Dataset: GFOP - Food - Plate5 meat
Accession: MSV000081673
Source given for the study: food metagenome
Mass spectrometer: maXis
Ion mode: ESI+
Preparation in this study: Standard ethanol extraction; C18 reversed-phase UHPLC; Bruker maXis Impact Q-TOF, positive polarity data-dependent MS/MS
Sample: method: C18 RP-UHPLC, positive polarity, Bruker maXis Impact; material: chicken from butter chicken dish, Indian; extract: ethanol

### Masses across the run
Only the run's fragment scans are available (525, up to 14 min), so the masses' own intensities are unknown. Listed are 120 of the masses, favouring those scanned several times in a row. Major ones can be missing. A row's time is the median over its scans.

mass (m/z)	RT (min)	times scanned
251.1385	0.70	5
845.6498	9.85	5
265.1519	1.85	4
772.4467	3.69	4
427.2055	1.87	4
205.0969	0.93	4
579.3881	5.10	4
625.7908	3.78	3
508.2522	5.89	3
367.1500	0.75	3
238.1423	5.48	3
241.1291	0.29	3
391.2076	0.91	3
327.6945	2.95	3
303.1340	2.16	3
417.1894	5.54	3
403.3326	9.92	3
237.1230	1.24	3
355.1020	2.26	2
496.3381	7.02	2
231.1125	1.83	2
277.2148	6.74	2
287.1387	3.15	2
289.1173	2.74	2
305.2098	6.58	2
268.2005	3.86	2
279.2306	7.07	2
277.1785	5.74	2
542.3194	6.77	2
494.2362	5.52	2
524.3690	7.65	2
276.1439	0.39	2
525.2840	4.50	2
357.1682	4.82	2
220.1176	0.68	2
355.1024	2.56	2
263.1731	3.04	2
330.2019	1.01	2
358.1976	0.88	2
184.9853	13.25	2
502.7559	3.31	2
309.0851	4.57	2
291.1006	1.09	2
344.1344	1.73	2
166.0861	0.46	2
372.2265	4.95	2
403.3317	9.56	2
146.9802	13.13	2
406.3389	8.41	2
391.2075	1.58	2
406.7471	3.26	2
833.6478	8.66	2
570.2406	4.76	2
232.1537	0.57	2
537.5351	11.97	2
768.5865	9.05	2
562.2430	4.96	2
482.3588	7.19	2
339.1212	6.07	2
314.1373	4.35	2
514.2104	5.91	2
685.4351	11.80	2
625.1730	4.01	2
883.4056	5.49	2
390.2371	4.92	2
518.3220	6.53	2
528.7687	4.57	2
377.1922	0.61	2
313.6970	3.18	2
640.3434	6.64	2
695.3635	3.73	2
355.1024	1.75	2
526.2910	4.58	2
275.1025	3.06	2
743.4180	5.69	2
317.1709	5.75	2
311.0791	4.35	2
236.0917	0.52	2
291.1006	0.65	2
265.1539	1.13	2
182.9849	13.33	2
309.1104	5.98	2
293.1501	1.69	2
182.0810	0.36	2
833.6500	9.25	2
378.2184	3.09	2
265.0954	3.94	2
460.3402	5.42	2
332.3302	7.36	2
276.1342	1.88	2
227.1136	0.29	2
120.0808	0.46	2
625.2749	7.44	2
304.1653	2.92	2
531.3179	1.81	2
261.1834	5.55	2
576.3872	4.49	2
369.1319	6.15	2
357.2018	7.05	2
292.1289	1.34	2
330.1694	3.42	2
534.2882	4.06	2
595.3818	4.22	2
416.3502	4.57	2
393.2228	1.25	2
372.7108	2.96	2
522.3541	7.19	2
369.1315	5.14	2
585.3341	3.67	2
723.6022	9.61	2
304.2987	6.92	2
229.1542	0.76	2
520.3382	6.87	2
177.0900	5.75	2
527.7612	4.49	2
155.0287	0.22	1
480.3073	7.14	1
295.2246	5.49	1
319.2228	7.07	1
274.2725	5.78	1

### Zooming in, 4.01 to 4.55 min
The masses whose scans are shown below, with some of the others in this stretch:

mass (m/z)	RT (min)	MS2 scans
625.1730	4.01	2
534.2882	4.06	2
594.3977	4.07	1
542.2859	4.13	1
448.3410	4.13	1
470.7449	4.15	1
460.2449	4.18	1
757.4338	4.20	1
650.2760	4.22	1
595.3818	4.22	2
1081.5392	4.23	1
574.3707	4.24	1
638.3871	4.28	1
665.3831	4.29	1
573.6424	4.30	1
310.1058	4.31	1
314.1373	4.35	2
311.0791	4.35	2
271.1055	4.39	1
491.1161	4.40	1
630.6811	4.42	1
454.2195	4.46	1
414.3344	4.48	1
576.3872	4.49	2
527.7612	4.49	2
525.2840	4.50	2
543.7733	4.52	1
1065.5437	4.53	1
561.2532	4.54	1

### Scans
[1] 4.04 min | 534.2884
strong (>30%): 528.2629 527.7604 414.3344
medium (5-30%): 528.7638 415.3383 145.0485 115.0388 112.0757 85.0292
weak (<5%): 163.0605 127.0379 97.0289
Ion formula probably C25H44NO11+. Some main peaks are unassigned, so the spectrum may be mixed.

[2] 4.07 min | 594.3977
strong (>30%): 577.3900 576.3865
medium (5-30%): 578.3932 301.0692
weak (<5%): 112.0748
Ion formula probably C33H56NO8+. Likely class: Steroids and steroid derivatives.
Annotated peaks: 112.0748 C6H10NO+ | 301.0692 C16H13O6+ | 576.3865 C33H54NO7+ loss of H2O

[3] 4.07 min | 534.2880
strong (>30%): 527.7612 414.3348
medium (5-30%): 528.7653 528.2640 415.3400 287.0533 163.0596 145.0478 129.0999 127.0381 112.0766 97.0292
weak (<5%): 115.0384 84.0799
Ion formula probably C25H44NO11+. Some main peaks are unassigned, so the spectrum may be mixed.

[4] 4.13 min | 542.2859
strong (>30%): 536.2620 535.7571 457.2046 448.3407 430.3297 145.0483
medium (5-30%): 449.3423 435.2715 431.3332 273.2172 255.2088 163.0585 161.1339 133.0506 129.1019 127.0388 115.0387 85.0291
By mass alone: 115.0387 C5H7O3+, 85.0291 C4H5O2+.

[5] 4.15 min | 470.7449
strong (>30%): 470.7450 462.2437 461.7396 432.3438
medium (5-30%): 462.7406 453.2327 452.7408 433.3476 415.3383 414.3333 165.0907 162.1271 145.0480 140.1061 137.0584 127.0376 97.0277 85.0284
By mass alone: 162.1271 C11H16N+, 85.0284 C4H5O2+.

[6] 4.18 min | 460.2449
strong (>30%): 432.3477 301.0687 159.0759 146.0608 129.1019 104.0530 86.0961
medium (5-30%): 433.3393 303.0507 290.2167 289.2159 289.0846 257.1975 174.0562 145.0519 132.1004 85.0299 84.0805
By mass alone: 86.0961 C5H12N+, 84.0805 C5H10N+.

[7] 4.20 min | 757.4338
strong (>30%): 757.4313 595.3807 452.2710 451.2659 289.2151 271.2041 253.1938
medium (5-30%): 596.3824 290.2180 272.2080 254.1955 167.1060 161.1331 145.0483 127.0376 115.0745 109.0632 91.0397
[M+H]+ of C39H64O14; a weak lead is CC1CCC2(OC1)OC1CC3C4CC(OC5OC(CO)C(OC6OC(CO)C(O)C(O)C6O)C(O)C5O)C5CC(O)CCC5(C)C4CCC3(C)C1C2C or something close to it. Likely class: Steroids and steroid derivatives.
Annotated peaks: 91.0397 C3H7O3+ | 115.0745 C6H11O2+ | 127.0376 C6H7O3+ | 145.0483 C6H9O4+ | 161.1331 C12H17+ | 167.1060 C10H15O2+ | 253.1938 C19H25+ | 271.2041 C19H27O+ | 289.2151 C19H29O2+ | 451.2659 C25H39O7+ | 595.3807 C33H55O9+ | 757.4313 precursor

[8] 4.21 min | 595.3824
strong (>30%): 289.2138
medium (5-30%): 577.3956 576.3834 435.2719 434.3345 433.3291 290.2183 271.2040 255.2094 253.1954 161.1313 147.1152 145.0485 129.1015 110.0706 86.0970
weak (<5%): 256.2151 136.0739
Ion C33H55O9+, likely [M+H]+ of C33H54O9; structure open. Likely class: Steroids and steroid derivatives.
Annotated peaks: 145.0485 C6H9O4+ | 161.1313 C12H17+ | 253.1954 C19H25+ | 255.2094 C19H27+ | 271.2040 C19H27O+ | 289.2138 C19H29O2+ | 433.3291 C27H45O4+ | 435.2719 C25H39O6+

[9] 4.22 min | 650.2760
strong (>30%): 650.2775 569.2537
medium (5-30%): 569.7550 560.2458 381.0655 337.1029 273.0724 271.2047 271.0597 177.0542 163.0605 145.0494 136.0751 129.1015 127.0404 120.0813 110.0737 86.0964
By mass alone: 120.0813 C8H10N+, 86.0964 C5H12N+.

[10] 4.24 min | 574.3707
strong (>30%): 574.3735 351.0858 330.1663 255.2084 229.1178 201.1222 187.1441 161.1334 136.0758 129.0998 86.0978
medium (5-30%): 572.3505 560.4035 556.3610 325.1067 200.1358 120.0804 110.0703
Neutral losses: H2O to 556.3610. By mass alone: 120.0804 C8H10N+.

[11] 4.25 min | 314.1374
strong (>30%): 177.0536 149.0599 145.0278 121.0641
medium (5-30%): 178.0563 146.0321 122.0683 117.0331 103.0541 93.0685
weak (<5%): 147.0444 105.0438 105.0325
[M+H]+, C18H19NO4, COc1cc(C=CC(=O)NCCc2ccc(O)cc2)ccc1O, feruloyltyramine [level 2]. (Benzenoids > Phenols).
Annotated peaks: 93.0685 C7H9+ | 103.0541 C8H7+ | 117.0331 C8H5O+ | 121.0641 C8H9O+ from *CCc1ccc(O)cc1 | 145.0278 C9H5O2+ | 149.0599 C9H9O2+ from *C=Cc1ccc(O)c(OC)c1 | 177.0536 C10H9O3+ feruloyl acylium

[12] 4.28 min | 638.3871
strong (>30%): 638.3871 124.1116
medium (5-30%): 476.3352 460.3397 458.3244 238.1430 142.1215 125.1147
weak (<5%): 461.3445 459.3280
Tentative formulas, best first: C34H56NO10+, score 0.18. Neutral losses: C6H10O5 to 476.3352, C6H12O6 to 458.3244. By mass alone: 124.1116 C8H14N+.

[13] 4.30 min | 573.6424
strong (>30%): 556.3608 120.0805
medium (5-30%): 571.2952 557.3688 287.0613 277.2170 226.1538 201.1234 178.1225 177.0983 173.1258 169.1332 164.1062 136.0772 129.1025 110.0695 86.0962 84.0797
By mass alone: 129.1025 C6H13N2O+, 120.0805 C8H10N+, 86.0962 C5H12N+, 84.0797 C5H10N+.

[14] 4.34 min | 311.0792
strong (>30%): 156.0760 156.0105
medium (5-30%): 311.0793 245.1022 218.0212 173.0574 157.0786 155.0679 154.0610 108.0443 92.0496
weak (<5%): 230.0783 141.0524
[M+H]+ of C12H14N4O4S, probably Sulfadimethoxine, COc1cc(NS(=O)(=O)c2ccc(N)cc2)nc(OC)n1. Likely class: Benzene and substituted derivatives.
Annotated peaks: 92.0496 C6H6N+ from *c1ccc(N)cc1 | 108.0443 C6H6NO+ | 154.0610 C6H8N3O2+ from *Nc1cc(OC)nc(OC)n1 | 156.0105 C6H6NO2S+ from *S(=O)(=O)c1ccc(N)cc1 | 156.0760 C6H10N3O2+ from *Nc1cc(OC)nc(OC)n1 | 218.0212 C6H8N3O4S+ from *S(=O)(=O)Nc1cc(OC)nc(OC)n1 | 245.1022 C12H13N4O2+ loss of H2O2S | 311.0793 precursor
Candidates for C12H14N4O4S [M+H]+, with the chance of each: Sulfadimethoxine, COc1cc(NS(=O)(=O)c2ccc(N)cc2)nc(OC)n1, p=0.79 | sulphamoprine, COc1cc(OC)nc(NS(=O)(=O)c2ccc(N)cc2)n1, p=0.09 | Sulfadoxine, COc1ncnc(NS(=O)(=O)c2ccc(N)cc2)c1OC, p=0.05 | other, p=0.07

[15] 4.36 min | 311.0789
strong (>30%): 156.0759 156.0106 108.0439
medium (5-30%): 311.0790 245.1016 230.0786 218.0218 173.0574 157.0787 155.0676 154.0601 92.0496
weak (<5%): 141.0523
[M+H]+ of C12H14N4O4S, probably Sulfadimethoxine, COc1cc(NS(=O)(=O)c2ccc(N)cc2)nc(OC)n1. Likely class: Benzene and substituted derivatives.
Annotated peaks: 92.0496 C6H6N+ from *c1ccc(N)cc1 | 108.0439 C6H6NO+ | 154.0601 C6H8N3O2+ from *Nc1cc(OC)nc(OC)n1 | 156.0106 C6H6NO2S+ from *S(=O)(=O)c1ccc(N)cc1 | 156.0759 C6H10N3O2+ from *Nc1cc(OC)nc(OC)n1 | 218.0218 C6H8N3O4S+ from *S(=O)(=O)Nc1cc(OC)nc(OC)n1 | 245.1016 C12H13N4O2+ loss of H2O2S | 311.0790 precursor
Candidates for C12H14N4O4S [M+H]+, with the chance of each: Sulfadimethoxine, COc1cc(NS(=O)(=O)c2ccc(N)cc2)nc(OC)n1, p=0.79 | sulphamoprine, COc1cc(OC)nc(NS(=O)(=O)c2ccc(N)cc2)n1, p=0.09 | Sulfadoxine, COc1ncnc(NS(=O)(=O)c2ccc(N)cc2)c1OC, p=0.05 | other, p=0.07

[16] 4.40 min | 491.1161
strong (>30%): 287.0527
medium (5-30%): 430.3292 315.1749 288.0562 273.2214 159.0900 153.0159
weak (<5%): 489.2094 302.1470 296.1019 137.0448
Ion C23H23O12+, likely [M+H]+ of C23H22O12; structure open.
Annotated peaks: 137.0448 C4H9O5+ | 287.0527 C15H11O6+

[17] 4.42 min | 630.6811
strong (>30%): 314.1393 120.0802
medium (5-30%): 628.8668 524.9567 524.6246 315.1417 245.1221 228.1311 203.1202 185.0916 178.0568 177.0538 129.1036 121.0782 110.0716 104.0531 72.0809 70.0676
By mass alone: 120.0802 C8H10N+, 72.0809 C4H10N+.

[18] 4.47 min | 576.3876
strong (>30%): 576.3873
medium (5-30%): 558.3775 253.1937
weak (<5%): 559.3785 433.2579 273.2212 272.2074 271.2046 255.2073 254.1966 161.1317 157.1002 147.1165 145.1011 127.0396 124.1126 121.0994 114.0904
[M+H]+ of C33H53NO7; a weak lead is 3beta-{O-glucopyranosyloxy}-22alphaN-spirosol-5-ene, CC1CCC2(NC1)OC1CC3C4CC=C5CC(OC6OC(CO)C(O)C(O)C6O)CCC5(C)C4CCC3(C)C1C2C or something close to it. Likely class: Steroids and steroid derivatives.
Annotated peaks: 114.0904 C6H12NO+ | 124.1126 C8H14N+ | 127.0396 C6H7O3+ | 145.1011 C11H13+ | 147.1165 C11H15+ | 157.1002 C12H13+ | 161.1317 C12H17+ | 253.1937 C19H25+ | 271.2046 C19H27O+ | 273.2212 C19H29O+ | 433.2579 C25H37O6+ | 558.3775 C33H52NO6+ loss of H2O | 576.3873 precursor

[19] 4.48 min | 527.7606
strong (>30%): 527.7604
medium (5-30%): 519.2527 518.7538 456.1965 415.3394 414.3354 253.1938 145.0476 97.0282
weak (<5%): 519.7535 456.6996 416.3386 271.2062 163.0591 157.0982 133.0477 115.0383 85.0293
By mass alone: 115.0383 C5H7O3+, 85.0293 C4H5O2+.

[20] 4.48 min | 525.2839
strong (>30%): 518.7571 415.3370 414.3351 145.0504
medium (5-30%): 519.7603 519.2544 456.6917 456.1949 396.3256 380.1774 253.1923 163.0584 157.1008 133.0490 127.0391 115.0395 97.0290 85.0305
By mass alone: 157.1008 C12H13+, 97.0290 C5H5O2+.

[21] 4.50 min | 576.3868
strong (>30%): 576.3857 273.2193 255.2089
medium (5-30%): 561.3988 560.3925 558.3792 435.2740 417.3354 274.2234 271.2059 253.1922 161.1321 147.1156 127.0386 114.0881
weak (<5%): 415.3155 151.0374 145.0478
Ion formula C33H54NO7+; adduct and structure open. Likely class: Steroids and steroid derivatives. This scan alone may not settle the call.
Annotated peaks: 127.0386 C6H7O3+ | 147.1156 C11H15+ | 151.0374 C8H7O3+ | 161.1321 C12H17+ | 255.2089 C19H27+ | 271.2059 C19H27O+ | 273.2193 C19H29O+ | 417.3354 C27H45O3+ | 435.2740 C25H39O6+ | 558.3792 C33H52NO6+ loss of H2O | 576.3857 precursor

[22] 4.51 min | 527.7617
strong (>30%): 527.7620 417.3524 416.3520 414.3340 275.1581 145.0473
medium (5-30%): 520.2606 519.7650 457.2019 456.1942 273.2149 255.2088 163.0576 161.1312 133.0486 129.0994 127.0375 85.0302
No annotation.

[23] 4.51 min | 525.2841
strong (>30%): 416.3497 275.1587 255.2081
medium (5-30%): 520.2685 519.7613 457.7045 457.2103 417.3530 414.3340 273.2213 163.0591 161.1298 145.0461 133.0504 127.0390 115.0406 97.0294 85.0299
By mass alone: 97.0294 C5H5O2+.

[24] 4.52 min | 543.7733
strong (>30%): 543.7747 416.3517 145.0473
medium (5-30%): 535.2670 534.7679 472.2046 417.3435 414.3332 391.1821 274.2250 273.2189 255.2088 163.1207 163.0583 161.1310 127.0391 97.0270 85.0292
By mass alone: 85.0292 C4H5O2+.

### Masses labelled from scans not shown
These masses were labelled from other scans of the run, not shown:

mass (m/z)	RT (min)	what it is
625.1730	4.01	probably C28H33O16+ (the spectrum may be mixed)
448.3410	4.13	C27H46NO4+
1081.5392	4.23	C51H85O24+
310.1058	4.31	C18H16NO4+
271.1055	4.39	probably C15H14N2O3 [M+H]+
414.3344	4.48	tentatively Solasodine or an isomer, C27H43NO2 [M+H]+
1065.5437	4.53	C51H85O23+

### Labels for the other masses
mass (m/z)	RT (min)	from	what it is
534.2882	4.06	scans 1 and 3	tentatively C25H44NO11+ (the spectrum may be mixed)
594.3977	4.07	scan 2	tentatively C33H56NO8+
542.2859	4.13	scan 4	unknown
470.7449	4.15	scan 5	unknown
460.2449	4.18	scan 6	unknown
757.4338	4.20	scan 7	tentatively CC1CCC2(OC1)OC1CC3C4CC(OC5OC(CO)C(OC6OC(CO)C(O)C(O)C6O)C(O)C5O)C5CC(O)CCC5(C)C4CCC3(C)C1C2C or an isomer, C39H64O14 [M+H]+
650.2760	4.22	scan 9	unknown
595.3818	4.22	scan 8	probably C33H54O9 [M+H]+
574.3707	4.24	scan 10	unknown
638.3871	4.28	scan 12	unknown
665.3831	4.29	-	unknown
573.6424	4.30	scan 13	unknown
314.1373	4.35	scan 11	putatively feruloyltyramine, C18H19NO4 [M+H]+
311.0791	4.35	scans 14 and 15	likely Sulfadimethoxine, C12H14N4O4S [M+H]+, often an added standard
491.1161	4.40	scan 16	probably C23H22O12 [M+H]+
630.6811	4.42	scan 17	unknown
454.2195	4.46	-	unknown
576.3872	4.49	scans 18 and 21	tentatively 3beta-{O-glucopyranosyloxy}-22alphaN-spirosol-5-ene or an isomer, C33H53NO7 [M+H]+
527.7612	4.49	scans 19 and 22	unknown
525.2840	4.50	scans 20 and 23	unknown
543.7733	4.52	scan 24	unknown
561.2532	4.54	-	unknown